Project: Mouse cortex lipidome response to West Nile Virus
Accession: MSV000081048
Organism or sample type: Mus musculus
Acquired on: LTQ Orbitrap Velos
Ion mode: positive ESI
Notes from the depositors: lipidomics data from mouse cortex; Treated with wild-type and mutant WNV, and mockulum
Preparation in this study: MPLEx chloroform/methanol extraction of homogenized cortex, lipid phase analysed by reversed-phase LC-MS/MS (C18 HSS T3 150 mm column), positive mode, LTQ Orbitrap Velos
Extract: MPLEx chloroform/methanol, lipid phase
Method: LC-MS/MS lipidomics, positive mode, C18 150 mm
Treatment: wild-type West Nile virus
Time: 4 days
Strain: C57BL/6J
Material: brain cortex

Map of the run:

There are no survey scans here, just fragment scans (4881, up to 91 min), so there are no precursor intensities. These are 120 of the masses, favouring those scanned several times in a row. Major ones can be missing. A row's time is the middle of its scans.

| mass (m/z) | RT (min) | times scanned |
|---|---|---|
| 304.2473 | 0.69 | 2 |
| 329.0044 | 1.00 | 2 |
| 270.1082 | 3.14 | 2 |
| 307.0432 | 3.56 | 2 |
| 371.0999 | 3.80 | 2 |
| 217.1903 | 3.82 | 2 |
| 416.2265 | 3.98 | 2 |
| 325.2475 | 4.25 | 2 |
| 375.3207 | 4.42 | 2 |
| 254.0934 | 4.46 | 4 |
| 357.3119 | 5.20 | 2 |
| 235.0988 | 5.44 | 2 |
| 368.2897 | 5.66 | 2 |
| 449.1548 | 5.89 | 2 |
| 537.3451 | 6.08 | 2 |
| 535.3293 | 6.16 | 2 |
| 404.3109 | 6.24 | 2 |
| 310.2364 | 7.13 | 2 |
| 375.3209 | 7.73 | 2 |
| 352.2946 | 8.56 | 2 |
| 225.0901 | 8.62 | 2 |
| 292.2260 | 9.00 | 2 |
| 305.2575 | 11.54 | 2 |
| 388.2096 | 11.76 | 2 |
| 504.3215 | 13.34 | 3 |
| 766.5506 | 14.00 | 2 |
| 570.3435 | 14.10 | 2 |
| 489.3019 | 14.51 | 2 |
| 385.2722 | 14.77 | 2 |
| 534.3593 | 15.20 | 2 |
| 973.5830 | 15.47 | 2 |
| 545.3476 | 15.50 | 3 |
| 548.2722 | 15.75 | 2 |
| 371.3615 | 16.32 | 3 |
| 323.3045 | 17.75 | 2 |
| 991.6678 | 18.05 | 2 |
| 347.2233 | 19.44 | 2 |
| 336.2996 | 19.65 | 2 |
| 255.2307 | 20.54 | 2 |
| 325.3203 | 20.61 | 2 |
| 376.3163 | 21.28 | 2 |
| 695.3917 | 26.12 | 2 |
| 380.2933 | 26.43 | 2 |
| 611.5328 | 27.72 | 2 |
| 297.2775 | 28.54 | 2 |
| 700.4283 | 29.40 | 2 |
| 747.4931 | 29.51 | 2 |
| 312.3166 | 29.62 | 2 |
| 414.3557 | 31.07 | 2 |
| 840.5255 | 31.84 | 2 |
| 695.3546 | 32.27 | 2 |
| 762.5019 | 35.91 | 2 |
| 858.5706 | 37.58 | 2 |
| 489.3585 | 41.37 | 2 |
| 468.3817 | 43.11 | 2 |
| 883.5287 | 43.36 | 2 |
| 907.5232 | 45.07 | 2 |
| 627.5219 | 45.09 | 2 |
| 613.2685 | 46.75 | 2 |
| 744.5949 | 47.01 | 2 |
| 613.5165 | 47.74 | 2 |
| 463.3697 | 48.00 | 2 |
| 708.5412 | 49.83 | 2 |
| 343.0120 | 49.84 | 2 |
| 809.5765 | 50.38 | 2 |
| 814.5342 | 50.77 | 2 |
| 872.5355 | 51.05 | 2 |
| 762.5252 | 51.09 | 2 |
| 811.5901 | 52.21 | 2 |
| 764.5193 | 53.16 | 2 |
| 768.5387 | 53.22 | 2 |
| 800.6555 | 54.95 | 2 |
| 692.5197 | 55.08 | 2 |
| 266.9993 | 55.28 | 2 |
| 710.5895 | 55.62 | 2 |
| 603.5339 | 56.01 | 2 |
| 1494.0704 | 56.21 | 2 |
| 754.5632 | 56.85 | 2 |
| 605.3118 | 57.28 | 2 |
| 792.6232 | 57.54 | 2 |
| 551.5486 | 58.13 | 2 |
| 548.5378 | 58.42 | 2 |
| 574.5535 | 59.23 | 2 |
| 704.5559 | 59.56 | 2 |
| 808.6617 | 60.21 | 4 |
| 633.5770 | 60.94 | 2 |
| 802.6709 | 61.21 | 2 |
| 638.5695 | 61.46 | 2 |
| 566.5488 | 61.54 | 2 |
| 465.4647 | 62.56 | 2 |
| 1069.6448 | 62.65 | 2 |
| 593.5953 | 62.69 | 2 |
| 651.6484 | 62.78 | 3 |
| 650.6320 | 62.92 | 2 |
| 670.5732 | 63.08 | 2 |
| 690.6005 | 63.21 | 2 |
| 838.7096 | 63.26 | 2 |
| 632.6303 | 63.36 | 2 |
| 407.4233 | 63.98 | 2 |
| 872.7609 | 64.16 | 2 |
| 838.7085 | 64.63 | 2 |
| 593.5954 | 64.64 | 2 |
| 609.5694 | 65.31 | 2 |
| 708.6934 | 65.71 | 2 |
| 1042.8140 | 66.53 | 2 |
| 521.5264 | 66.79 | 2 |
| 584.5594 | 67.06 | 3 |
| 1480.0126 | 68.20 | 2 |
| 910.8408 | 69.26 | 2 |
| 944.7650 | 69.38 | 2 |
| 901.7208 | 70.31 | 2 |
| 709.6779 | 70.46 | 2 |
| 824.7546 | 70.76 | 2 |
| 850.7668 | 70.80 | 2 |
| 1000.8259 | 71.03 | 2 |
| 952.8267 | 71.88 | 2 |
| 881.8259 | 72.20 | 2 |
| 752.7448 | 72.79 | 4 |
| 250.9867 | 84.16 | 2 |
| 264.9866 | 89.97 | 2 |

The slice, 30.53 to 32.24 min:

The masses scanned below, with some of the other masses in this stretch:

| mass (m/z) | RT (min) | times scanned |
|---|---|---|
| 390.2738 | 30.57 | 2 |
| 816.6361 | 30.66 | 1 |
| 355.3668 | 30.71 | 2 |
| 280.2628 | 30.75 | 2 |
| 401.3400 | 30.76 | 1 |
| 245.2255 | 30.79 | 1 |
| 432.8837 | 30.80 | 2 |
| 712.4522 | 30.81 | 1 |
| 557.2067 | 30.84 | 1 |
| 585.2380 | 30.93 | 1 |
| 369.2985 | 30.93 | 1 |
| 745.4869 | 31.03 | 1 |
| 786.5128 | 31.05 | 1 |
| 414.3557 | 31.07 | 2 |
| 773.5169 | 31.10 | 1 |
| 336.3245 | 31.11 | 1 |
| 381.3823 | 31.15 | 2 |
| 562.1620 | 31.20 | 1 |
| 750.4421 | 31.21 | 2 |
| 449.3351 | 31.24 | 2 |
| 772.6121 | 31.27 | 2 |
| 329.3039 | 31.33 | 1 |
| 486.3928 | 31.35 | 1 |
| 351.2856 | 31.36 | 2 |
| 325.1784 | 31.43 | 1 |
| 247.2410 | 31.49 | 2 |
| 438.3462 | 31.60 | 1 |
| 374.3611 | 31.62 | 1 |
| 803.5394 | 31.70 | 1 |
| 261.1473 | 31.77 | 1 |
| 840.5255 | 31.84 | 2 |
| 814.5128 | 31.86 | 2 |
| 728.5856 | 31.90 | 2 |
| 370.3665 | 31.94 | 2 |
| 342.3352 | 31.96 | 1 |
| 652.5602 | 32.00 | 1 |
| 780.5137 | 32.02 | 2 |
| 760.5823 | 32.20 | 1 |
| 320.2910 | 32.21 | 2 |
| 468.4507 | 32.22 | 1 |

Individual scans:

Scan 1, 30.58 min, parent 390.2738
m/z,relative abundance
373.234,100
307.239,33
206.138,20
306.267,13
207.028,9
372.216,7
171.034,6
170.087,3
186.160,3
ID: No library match. Candidate ion formulas, none certain: C22H36N3O3+, score 0.24.

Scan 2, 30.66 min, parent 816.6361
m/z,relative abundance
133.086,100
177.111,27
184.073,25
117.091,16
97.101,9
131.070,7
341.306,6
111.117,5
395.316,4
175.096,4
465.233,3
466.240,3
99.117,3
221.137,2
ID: Likely formula C42H86O13 ([M+NH4]+, ion C42H90NO13+). Class: Organooxygen compounds.
Chance of each structure for C42H86O13 [M+NH4]+: CCCCCCCCCCCCCCCCCCOCCOCCOCCOCCOCCOCCOCCOCCOCCOCCOCCOCCO (0.49) | something else (0.51)
Peak formulas, by exact mass: 341.306 C21H41O3+ | 177.111 C8H17O4+ | 133.086 C6H13O3+ | 131.070 C6H11O3+ | 117.091 C6H13O2+ | 111.117 C8H15+ | 97.101 C7H13+

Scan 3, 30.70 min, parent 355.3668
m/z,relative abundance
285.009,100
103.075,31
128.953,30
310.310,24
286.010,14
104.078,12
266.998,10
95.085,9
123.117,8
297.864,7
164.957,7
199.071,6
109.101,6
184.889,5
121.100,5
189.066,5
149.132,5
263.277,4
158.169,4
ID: Reads as siloxane background ion.

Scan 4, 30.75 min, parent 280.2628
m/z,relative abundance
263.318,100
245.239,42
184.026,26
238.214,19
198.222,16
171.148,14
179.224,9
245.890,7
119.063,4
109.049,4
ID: The ion is C18H34NO+. A better scan would help confirm this. Much of the strong signal is not assigned to this ion.

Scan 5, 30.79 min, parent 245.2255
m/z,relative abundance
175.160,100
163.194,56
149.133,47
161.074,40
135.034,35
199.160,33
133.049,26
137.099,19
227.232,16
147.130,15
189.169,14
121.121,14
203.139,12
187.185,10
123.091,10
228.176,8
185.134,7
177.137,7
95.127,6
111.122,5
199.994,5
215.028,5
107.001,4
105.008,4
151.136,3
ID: Ion formula probably C18H29+. May be an in-source fragment. Much of the strong signal is not assigned to this ion.

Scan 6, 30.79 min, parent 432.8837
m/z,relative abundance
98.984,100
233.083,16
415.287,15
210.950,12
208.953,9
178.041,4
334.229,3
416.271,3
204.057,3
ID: Reads as inorganic or metal-containing ion. A better scan would help confirm this.

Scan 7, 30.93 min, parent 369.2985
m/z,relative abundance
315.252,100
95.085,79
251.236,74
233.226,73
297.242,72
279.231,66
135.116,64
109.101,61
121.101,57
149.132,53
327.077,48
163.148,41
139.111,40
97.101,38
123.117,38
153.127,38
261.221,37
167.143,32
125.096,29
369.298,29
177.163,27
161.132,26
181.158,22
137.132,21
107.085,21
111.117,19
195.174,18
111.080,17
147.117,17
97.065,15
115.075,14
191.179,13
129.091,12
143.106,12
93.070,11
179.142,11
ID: The ion is C22H41O4+.
Peak formulas, by exact mass: 369.298 C22H41O4+ (precursor) | 315.252 C18H35O4+ (C4H6 lost) | 297.242 C18H33O3+ (C4H8O lost) | 279.231 C18H31O2+ (C4H10O2 lost) | 251.236 C17H31O+ (C5H10O3 lost) | 233.226 C17H29+ (C5H12O4 lost) | 195.174 C13H23O+ (C9H18O3 lost) | 191.179 C14H23+ (C8H18O4 lost) | 181.158 C12H21O+ (C10H20O3 lost) | 179.142 C12H19O+ (C10H22O3 lost) | 177.163 C13H21+ (C9H20O4 lost) | 167.143 C11H19O+ | 163.148 C12H19+ | 161.132 C12H17+ | 153.127 C10H17O+ | 149.132 C11H17+ | 147.117 C11H15+ | 143.106 C8H15O2+ | 139.111 C9H15O+ | 137.132 C10H17+ | 135.116 C10H15+ | 129.091 C7H13O2+ | 125.096 C8H13O+ | 123.117 C9H15+ | 121.101 C9H13+ | 115.075 C6H11O2+ | 111.117 C8H15+ | 111.080 C7H11O+ | 109.101 C8H13+ | 107.085 C8H11+ | 97.101 C7H13+ | 97.065 C6H9O+ | 95.085 C7H11+ | 93.070 C7H9+

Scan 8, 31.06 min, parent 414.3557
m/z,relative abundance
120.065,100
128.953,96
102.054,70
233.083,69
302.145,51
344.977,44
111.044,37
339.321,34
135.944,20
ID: Ion formula probably C24H48NO4+.

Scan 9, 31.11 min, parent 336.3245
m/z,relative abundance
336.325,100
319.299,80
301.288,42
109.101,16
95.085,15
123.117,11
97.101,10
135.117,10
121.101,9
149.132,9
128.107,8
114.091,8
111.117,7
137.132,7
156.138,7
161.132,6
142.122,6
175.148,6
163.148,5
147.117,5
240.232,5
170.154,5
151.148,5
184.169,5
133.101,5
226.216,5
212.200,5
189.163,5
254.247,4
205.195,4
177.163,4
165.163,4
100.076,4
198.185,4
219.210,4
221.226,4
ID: The ion is C22H42NO+.
Peak formulas, by exact mass: 336.325 C22H42NO+ (precursor) | 319.299 C22H39O+ (NH3 lost) | 301.288 C22H37+ (H2O + NH3 lost) | 254.247 C16H32NO+ (C6H10 lost) | 240.232 C15H30NO+ (C7H12 lost) | 226.216 C14H28NO+ (C8H14 lost) | 221.226 C16H29+ (C6H13NO lost) | 219.210 C16H27+ (C6H15NO lost) | 212.200 C13H26NO+ (C9H16 lost) | 205.195 C15H25+ (C7H17NO lost) | 198.185 C12H24NO+ (C10H18 lost) | 184.169 C11H22NO+ (C11H20 lost) | 177.163 C13H21+ (C9H21NO lost) | 175.148 C13H19+ | 170.154 C10H20NO+ (C12H22 lost) | 165.163 C12H21+ (C10H21NO lost) | 163.148 C12H19+ (C10H23NO lost) | 161.132 C12H17+ | 156.138 C9H18NO+ (C13H24 lost) | 151.148 C11H19+ (C11H23NO lost) | 149.132 C11H17+ (C11H25NO lost) | 147.117 C11H15+ | 142.122 C8H16NO+ (C14H26 lost) | 137.132 C10H17+ (C12H25NO lost) | 135.117 C10H15+ | 133.101 C10H13+ | 128.107 C7H14NO+ | 123.117 C9H15+ | 121.101 C9H13+ | 114.091 C6H12NO+ | 111.117 C8H15+ | 109.101 C8H13+ | 100.076 C5H10NO+ | 97.101 C7H13+ | 95.085 C7H11+

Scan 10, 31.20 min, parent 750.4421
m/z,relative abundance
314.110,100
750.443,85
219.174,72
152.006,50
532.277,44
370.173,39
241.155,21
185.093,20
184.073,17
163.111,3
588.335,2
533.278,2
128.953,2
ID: Likely formula C44H61N3O6 ([M+Na]+, ion C44H61N3NaO6+).
Chance of each structure for C44H61N3O6 [M+Na]+: CC(C)(C)c1cc(Cn2c(=O)n(Cc3cc(C(C)(C)C)c(O)c(C(C)(C)C)c3)c(=O)n(Cc3cc(C(C)(C)C)c(O)c(C(C)(C)C)c3)c2=O)ccc1O (0.24) | CCCCc1cc(O)ccc1Cn1c(=O)n(Cc2cc(CCCC)c(O)c(CCCC)c2)c(=O)n(Cc2cc(CCCC)c(O)c(CCCC)c2)c1=O (0.03) | something else (0.73)
Peak formulas, by exact mass: 750.443 C44H61N3NaO6+ (precursor) | 532.277 C29H39N3NaO5+ | 370.173 C18H25N3NaO4+ | 314.110 C14H17N3NaO4+ | 241.155 C15H22NaO+ | 219.174 C15H23O+ | 185.093 C11H14NaO+ | 152.006 C3H3N3NaO3+

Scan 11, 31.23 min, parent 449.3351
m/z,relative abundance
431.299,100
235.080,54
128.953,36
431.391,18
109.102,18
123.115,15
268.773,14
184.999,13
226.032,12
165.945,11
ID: Ion formula probably C26H45N2O4+. A better scan would help confirm this.

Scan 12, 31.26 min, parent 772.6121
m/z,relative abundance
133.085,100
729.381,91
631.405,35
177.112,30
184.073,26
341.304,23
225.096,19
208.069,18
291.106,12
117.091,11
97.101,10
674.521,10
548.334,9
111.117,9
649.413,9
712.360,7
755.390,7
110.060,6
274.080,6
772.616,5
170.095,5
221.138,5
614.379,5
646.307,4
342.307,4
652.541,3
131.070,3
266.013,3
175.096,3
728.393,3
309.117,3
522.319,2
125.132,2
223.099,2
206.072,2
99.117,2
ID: Likely formula C40H82O12 ([M+NH4]+, ion C40H86NO12+).
Chance of each structure for C40H82O12 [M+NH4]+: CCCCCCCCCCCCCCCCCCOCCOCCOCCOCCOCCOCCOCCOCCOCCOCCOCCO (0.47) | CCCCCCCCCCCCCCCCOCCOCCOCCOCCOCCOCCOCCOCCOCCOCCOCCOCC (0.03) | something else (0.50)
Peak formulas, by exact mass: 772.616 C40H86NO12+ (precursor) | 674.521 C37H72NO9+ | 341.304 C21H41O3+ | 291.106 C12H19O8+ | 225.096 C8H17O7+ | 221.138 C10H21O5+ | 177.112 C8H17O4+ | 170.095 C12H12N+ | 133.085 C6H13O3+ | 117.091 C6H13O2+ | 111.117 C8H15+ | 97.101 C7H13+

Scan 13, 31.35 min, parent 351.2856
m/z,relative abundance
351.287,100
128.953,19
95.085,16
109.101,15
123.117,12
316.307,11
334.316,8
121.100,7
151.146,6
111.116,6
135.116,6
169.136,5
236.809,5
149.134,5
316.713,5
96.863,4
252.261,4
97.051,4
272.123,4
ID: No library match. No formula scored well. Small ions: 135.116 C10H15+, 123.117 C9H15+, 121.100 C9H13+, 111.116 C8H15+, 109.101 C8H13+, 97.051 C3H5N4+, 95.085 C7H11+.

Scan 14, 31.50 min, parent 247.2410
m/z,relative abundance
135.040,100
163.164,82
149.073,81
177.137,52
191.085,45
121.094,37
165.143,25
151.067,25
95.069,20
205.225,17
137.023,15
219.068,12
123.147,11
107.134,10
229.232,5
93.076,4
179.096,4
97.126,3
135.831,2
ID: The ion is C18H31+. A better scan would help confirm this. Much of the strong signal is not assigned to this ion.

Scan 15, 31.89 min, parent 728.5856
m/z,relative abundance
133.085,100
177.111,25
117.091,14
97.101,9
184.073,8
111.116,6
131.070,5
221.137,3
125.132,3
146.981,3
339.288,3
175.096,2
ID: Tentatively CCCCCCCCCCCCCCCCCCOCCOCCOCCOCCOCCOCCOCCOCCOCCOCCO or a related isomer (C38H78O11, [M+NH4]+). Class: Organooxygen compounds.
Peak formulas, by exact mass: 131.070 C6H11O3+ | 117.091 C6H13O2+ | 111.116 C8H15+ | 97.101 C7H13+

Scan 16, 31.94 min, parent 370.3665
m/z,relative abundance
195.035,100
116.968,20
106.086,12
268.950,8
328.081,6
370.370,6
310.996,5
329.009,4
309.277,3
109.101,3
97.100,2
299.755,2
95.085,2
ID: Ion formula probably C23H48NO2+. A better scan would help confirm this. Much of the strong signal is not assigned to this ion.

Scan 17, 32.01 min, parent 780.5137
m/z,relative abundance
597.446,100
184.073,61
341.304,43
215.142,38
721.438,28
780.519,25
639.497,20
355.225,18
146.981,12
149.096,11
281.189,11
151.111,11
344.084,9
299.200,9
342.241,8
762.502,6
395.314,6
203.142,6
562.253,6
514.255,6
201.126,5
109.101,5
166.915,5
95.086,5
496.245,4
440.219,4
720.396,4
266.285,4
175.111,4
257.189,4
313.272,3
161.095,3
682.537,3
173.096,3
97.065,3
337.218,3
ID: Ion formula probably C43H75NO9P+.
Peak formulas, by exact mass: 780.519 C43H75NO9P+ (precursor) | 639.497 C41H67O5+ (C2H8NO4P lost) | 597.446 C31H66O8P+ (C12H9NO lost) | 514.255 C25H41NO8P+ | 496.245 C25H39NO7P+ | 440.219 C22H35NO6P+ | 395.314 C24H43O4+ | 341.304 C21H41O3+ | 299.200 C20H27O2+ | 281.189 C20H25O+ | 266.285 C18H36N+ | 215.142 C15H19O+ | 203.142 C14H19O+ | 201.126 C14H17O+ | 184.073 C5H15NO4P+ | 151.111 C10H15O+ | 149.096 C10H13O+ | 109.101 C8H13+ | 95.086 C7H11+

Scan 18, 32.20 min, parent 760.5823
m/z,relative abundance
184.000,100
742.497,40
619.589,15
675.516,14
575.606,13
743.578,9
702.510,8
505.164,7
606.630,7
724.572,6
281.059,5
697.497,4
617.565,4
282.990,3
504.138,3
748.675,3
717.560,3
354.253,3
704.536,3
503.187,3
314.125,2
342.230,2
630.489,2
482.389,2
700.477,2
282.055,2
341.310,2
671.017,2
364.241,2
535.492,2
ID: The ion is C42H83NO8P+. Class: Glycerophospholipids.
Peak formulas, by exact mass: 184.000 C3H7NO6P+

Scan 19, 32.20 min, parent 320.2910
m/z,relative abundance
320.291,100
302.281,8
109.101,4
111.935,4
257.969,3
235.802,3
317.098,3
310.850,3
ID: Likely formula C19H39NO ([M+Na]+, ion C19H39NNaO+).

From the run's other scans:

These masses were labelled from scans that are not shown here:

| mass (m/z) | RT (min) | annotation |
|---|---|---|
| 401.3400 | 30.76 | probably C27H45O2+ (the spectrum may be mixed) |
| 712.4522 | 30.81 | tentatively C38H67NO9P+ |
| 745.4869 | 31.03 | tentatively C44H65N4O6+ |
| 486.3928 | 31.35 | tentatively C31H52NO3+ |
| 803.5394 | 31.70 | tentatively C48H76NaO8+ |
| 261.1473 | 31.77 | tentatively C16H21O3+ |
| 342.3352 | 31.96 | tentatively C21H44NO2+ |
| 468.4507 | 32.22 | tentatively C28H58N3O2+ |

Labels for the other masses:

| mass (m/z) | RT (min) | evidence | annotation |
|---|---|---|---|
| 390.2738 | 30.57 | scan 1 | unknown |
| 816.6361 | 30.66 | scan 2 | probably C42H86O13 [M+NH4]+ |
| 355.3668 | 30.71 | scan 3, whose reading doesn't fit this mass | unknown |
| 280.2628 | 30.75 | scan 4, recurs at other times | probably C18H34NO+ (the spectrum may be mixed) (perhaps background, or a peak's tail) |
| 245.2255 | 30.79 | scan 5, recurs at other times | tentatively C18H29+ (the spectrum may be mixed) (perhaps background, or a peak's tail) |
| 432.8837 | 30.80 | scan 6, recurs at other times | probably an inorganic or metal-containing ion (perhaps background, or a peak's tail) |
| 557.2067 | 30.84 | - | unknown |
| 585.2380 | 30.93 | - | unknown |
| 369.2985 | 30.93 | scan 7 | C22H41O4+ |
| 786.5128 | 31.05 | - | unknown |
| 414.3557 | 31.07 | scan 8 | tentatively C24H48NO4+ |
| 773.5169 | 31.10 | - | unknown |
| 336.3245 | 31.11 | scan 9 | C22H42NO+ |
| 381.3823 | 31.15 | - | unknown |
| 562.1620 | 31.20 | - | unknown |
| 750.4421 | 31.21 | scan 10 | probably C44H61N3O6 [M+Na]+ |
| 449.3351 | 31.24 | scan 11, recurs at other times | tentatively C26H45N2O4+ (perhaps background, or a peak's tail) |
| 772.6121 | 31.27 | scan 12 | probably C40H82O12 [M+NH4]+ |
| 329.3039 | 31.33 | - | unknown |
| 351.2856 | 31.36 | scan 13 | unknown |
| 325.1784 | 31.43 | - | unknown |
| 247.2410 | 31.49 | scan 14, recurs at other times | probably C18H31+ (the spectrum may be mixed) (perhaps background, or a peak's tail) |
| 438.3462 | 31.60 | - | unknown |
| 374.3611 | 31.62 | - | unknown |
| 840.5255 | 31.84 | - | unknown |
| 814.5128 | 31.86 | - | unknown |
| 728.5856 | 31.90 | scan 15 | tentatively CCCCCCCCCCCCCCCCCCOCCOCCOCCOCCOCCOCCOCCOCCOCCOCCO or an isomer, C38H78O11 [M+NH4]+, usually a lab contaminant |
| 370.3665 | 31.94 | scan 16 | tentatively C23H48NO2+ (the spectrum may be mixed) |
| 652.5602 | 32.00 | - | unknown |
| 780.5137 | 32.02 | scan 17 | tentatively C43H75NO9P+ |
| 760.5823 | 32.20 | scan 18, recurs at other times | C42H83NO8P+ (perhaps background, or a peak's tail) |
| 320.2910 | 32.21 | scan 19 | probably C19H39NO [M+Na]+ |